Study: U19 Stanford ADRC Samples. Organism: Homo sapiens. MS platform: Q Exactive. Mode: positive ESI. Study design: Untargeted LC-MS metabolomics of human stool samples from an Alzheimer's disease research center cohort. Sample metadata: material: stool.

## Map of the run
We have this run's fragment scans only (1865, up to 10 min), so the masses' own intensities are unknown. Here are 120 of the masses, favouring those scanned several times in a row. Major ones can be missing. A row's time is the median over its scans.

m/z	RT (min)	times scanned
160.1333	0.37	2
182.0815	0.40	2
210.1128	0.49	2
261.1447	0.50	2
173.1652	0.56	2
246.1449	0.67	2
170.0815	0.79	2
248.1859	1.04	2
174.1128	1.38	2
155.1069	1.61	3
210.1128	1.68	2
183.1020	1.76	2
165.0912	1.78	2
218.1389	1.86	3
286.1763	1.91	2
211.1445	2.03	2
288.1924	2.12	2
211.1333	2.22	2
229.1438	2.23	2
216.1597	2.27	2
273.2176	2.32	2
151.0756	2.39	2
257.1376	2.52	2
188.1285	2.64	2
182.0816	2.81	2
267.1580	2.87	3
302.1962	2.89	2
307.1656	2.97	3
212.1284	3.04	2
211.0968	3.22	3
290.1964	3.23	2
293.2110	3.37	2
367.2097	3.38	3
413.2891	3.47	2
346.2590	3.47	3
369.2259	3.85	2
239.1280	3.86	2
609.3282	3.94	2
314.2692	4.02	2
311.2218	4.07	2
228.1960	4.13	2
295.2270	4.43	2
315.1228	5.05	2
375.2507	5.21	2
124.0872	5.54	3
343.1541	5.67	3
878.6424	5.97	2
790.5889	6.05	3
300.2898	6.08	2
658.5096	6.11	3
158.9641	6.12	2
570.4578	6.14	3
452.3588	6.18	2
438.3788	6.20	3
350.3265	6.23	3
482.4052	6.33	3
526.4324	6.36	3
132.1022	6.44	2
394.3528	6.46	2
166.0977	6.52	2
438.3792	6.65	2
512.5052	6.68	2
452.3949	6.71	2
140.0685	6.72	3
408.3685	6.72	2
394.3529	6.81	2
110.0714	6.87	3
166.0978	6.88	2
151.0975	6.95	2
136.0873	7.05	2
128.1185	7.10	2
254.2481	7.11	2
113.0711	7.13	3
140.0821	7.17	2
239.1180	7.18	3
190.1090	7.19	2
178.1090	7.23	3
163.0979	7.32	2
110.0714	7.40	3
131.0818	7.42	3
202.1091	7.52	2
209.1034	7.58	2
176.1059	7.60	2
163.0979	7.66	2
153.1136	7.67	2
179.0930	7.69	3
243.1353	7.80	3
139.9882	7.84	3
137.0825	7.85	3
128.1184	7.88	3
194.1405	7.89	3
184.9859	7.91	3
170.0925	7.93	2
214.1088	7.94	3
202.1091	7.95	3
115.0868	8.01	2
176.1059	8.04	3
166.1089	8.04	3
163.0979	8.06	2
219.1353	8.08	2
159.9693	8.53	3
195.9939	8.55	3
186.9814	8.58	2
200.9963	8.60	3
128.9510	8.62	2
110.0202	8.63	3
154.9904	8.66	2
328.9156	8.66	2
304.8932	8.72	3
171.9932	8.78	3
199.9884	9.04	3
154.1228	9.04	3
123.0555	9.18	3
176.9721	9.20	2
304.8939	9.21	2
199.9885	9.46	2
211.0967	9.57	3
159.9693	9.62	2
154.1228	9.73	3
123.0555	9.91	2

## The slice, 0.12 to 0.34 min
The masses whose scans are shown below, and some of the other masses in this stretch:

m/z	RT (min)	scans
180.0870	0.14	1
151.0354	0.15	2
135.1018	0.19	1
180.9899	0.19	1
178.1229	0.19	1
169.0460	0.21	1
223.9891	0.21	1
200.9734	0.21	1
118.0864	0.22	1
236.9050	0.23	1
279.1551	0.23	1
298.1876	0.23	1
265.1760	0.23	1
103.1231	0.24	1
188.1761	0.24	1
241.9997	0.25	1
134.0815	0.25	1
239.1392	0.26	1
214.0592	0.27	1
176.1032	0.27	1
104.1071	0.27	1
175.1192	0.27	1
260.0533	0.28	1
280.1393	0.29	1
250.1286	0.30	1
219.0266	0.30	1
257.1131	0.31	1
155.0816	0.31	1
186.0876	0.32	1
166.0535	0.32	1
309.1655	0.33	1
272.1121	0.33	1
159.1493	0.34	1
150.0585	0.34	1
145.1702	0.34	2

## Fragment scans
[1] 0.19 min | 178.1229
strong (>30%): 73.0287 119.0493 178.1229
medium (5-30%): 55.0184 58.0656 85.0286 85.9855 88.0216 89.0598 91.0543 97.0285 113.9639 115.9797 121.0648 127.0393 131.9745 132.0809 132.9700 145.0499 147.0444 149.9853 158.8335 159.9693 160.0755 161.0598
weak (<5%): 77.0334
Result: Best ion formula, uncertain: C11H16NO+. Much of the strong signal is not assigned to this ion.

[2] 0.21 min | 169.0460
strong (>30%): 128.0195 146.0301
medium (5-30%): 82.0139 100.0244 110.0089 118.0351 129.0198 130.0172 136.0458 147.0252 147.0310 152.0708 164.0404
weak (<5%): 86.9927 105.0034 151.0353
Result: Likely magnesium adduct ion: MgC5H9N2O3+. This scan alone may not settle the call. Confidence 0.91.

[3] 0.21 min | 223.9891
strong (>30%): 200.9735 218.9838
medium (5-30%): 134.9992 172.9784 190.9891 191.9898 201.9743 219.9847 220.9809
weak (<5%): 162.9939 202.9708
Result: Reads as metal adduct ion. Confidence 0.58.

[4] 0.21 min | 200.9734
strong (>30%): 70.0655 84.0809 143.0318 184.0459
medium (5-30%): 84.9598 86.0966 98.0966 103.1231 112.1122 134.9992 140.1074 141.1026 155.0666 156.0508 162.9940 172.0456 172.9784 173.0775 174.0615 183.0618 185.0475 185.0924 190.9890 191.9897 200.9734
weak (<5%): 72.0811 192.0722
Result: Unassigned.

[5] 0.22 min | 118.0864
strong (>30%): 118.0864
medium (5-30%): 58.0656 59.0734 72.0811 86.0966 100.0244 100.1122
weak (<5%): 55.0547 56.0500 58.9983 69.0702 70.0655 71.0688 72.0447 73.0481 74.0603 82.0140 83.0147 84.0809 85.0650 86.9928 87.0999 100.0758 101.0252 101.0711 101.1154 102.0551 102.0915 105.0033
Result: Ion formula C5H12NO2+; adduct and structure open.

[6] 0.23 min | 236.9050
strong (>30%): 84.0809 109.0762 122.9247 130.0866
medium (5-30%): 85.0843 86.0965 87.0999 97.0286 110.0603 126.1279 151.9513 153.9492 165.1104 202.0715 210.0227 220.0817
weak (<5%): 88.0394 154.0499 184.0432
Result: No annotation.

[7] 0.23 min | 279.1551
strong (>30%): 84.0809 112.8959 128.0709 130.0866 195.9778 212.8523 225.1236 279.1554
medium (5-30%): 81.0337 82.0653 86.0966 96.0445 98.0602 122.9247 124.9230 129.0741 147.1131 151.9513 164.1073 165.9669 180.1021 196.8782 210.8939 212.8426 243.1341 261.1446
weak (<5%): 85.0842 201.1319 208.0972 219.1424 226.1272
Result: Likely formula C11H22N2O6 ([M+H]+, ion C11H23N2O6+). Confidence 0.97. Likely class: Carboxylic acids and derivatives.
Possible structures for C11H22N2O6 [M+H]+ (probability): NC(CCCCNCC(=O)C(O)C(O)CO)C(=O)O (43%); NC(CCCCNCC1(O)OCC(O)C1O)C(=O)O (11%); none of these (46%)
Peaks: 279.1554 C11H23N2O6+ precursor; 261.1446 C11H21N2O5+; 243.1341 C11H19N2O4+; 225.1236 C11H17N2O3+; 208.0972 C11H14NO3+; 180.1021 C10H14NO2+; 164.1073 C10H14NO+; 147.1131 C6H15N2O2+; 130.0866 C6H12NO2+; 128.0709 C6H10NO2+; 98.0602 C5H8NO+; 96.0445 C5H6NO+; 86.0966 C5H12N+; 84.0809 C5H10N+; 82.0653 C5H8N+; 81.0337 C5H5O+

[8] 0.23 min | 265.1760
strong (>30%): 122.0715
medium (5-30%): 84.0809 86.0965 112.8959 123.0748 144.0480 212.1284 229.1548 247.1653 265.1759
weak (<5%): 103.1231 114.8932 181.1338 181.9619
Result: Likely formula C11H24N2O5 ([M+H]+, ion C11H25N2O5+).

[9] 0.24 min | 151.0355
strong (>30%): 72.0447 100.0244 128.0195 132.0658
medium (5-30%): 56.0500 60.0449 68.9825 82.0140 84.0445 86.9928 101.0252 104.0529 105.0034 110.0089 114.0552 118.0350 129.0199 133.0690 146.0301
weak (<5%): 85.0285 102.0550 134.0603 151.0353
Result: Likely magnesium adduct ion: MgC5H7N2O2+. This scan alone may not settle the call. Confidence 0.77.

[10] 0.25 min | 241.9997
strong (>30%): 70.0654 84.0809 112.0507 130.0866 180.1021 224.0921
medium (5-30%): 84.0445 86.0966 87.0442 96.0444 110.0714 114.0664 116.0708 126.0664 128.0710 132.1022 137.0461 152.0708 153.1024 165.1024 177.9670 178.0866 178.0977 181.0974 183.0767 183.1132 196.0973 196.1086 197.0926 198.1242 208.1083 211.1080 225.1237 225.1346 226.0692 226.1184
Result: Reads as inorganic or metal-containing ion. This scan alone may not settle the call. Confidence 0.78.

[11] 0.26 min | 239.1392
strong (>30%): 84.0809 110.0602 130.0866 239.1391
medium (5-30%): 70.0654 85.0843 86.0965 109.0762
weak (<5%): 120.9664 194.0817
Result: Likely formula C12H18N2O3 ([M+H]+, ion C12H19N2O3+). Confidence 0.76. Likely class: Carboxylic acids and derivatives.
Possible structures for C12H18N2O3 [M+H]+ (probability): 2-amino-6-(2-methyl-4-oxopyridin-1-yl)hexanoic acid, Cc1cc(=O)ccn1CCCCC(N)C(=O)O (19%); NC(CCCCNc1ccc(O)cc1)C(=O)O (in silico) (9%); none of these (72%)
Peaks: 239.1391 C12H19N2O3+ precursor; 194.0817 C10H12NO3+; 130.0866 C6H12NO2+; 110.0602 C6H8NO+; 109.0762 C6H9N2+; 86.0965 C5H12N+; 84.0809 C5H10N+; 70.0654 C4H8N+

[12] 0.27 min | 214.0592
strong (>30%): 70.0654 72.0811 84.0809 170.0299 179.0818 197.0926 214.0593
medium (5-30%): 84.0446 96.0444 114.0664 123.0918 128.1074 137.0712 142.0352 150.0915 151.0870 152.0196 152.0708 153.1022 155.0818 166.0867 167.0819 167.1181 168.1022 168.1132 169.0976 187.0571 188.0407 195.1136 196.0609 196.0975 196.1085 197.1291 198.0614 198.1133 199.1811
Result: Best ion formula, uncertain: C6H13KN3O3+. This scan alone may not settle the call.

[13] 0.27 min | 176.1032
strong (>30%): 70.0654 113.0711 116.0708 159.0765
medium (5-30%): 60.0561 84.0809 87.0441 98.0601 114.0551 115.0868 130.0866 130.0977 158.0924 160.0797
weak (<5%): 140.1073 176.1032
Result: Putatively Citrulline (C6H13N3O3, [M+H]+): NC(=O)NCCCC(N)C(=O)O. (Organic acids and derivatives > Carboxylic acids and derivatives).
Peaks: 176.1032 C6H14N3O3+ precursor; 159.0765 C6H11N2O3+; 130.0977 C5H12N3O+; 116.0708 C5H10NO2+; 115.0868 C5H11N2O+; 114.0551 C5H8NO2+; 113.0711 C5H9N2O+; 70.0654 C4H8N+

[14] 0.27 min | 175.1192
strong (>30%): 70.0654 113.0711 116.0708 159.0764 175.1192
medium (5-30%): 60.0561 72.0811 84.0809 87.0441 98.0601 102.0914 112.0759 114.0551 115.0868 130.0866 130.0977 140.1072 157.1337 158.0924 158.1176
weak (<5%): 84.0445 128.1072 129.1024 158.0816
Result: [M+H]+ of C6H14N4O2, probably Arginine, NC(N)=NCCCC(N)C(=O)O. Confidence 0.90. Likely class: Carboxylic acids and derivatives.
Possible structures for C6H14N4O2 [M+H]+ (probability): Arginine, NC(N)=NCCCC(N)C(=O)O (90%); none of these (10%)
Peaks: 175.1192 C6H15N4O2+ precursor; 158.0924 C6H12N3O2+; 130.0977 C5H12N3O+; 116.0708 C5H10NO2+; 115.0868 C5H11N2O+; 114.0551 C5H8NO2+; 113.0711 C5H9N2O+; 102.0914 C5H12NO+; 98.0601 C5H8NO+; 87.0441 C4H7O2+; 84.0809 C5H10N+; 84.0445 C4H6NO+; 72.0811 C4H10N+; 70.0654 C4H8N+

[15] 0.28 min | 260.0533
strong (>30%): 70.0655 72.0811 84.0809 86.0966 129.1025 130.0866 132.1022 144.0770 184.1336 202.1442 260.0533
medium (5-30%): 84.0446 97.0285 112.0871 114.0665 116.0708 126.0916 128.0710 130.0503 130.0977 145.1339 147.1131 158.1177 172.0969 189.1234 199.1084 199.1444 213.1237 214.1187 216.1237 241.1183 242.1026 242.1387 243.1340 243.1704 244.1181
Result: Best ion formula, uncertain: C6H15NO8P+. This scan alone may not settle the call.

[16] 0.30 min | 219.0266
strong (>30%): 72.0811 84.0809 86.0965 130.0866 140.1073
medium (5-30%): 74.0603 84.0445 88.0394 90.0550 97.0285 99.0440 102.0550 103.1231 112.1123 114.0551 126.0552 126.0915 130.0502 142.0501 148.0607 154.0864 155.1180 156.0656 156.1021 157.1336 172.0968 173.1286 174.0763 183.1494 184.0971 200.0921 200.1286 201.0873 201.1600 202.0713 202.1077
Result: Small ions: 142.0501 C6H8NO3+, 130.0502 C5H8NO3+, 114.0551 C5H8NO2+, 102.0550 C4H8NO2+, 99.0440 C5H7O2+, 97.0285 C5H5O2+, 90.0550 C3H8NO2+, 88.0394 C3H6NO2+, 84.0445 C4H6NO+, 74.0603 C3H8NO+. Commonly read as 84.0445 (glutamate or glutamine fragment), though other structures fit.

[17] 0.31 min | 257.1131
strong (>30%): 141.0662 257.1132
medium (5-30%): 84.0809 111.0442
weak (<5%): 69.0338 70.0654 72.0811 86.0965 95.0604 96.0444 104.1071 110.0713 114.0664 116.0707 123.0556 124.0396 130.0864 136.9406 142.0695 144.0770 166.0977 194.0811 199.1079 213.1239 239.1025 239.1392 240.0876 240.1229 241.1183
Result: Likely formula C11H16N2O5 ([M+H]+, ion C11H17N2O5+). Confidence 0.77.
Peaks: 257.1132 C11H17N2O5+ precursor; 240.0876 C11H14NO5+; 239.1025 C11H15N2O4+; 213.1239 C10H17N2O3+; 199.1079 C9H15N2O3+; 194.0811 C10H12NO3+; 141.0662 C6H9N2O2+; 130.0864 C6H12NO2+; 124.0396 C6H6NO2+; 123.0556 C6H7N2O+; 116.0707 C5H10NO2+; 111.0442 C6H7O2+; 104.1071 C5H14NO+; 96.0444 C5H6NO+; 95.0604 C5H7N2+; 86.0965 C5H12N+; 84.0809 C5H10N+; 72.0811 C4H10N+; 70.0654 C4H8N+; 69.0338 C4H5O+

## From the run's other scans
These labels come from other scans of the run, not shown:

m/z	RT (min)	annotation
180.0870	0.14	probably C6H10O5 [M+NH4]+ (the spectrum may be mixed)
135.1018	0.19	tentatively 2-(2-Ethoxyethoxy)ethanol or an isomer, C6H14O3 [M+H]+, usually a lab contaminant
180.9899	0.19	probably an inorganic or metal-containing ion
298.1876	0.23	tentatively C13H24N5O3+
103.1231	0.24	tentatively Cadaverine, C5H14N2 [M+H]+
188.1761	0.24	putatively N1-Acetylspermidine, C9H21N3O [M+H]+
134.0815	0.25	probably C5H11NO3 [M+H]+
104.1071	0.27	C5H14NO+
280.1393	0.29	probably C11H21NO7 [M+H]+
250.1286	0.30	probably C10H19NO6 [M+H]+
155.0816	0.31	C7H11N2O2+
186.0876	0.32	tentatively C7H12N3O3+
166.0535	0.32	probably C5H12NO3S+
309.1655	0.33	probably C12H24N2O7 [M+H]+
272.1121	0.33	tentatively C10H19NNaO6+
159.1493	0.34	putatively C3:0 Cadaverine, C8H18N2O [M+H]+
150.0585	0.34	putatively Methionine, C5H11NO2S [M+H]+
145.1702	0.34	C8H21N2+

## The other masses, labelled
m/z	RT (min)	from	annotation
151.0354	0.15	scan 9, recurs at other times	probably a magnesium adduct ion (perhaps background, or a peak's tail)
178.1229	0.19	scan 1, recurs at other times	tentatively C11H16NO+ (the spectrum may be mixed) (perhaps background, or a peak's tail)
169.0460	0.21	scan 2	probably a magnesium adduct ion
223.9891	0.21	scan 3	probably a metal adduct ion
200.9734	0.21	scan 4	no label
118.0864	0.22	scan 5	probably C5H12NO2+
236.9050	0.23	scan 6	no label
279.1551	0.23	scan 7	probably C11H22N2O6 [M+H]+
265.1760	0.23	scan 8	probably C11H24N2O5 [M+H]+
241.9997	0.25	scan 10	probably an inorganic or metal-containing ion
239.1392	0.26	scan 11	probably C12H18N2O3 [M+H]+
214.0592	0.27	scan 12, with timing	probably [M+K]+ of the molecule that gives 176.1032 (putatively Citrulline)
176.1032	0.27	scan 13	putatively Citrulline, C6H13N3O3 [M+H]+
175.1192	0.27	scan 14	likely Arginine, C6H14N4O2 [M+H]+
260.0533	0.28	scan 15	tentatively C6H15NO8P+
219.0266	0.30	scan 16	no label
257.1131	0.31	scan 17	probably C11H16N2O5 [M+H]+

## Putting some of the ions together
- At 0.27 min, 2 masses probably come from one molecule, putatively Citrulline (C6H13N3O3): 176.1032 [M+H]+ and 214.0592 [M+K]+.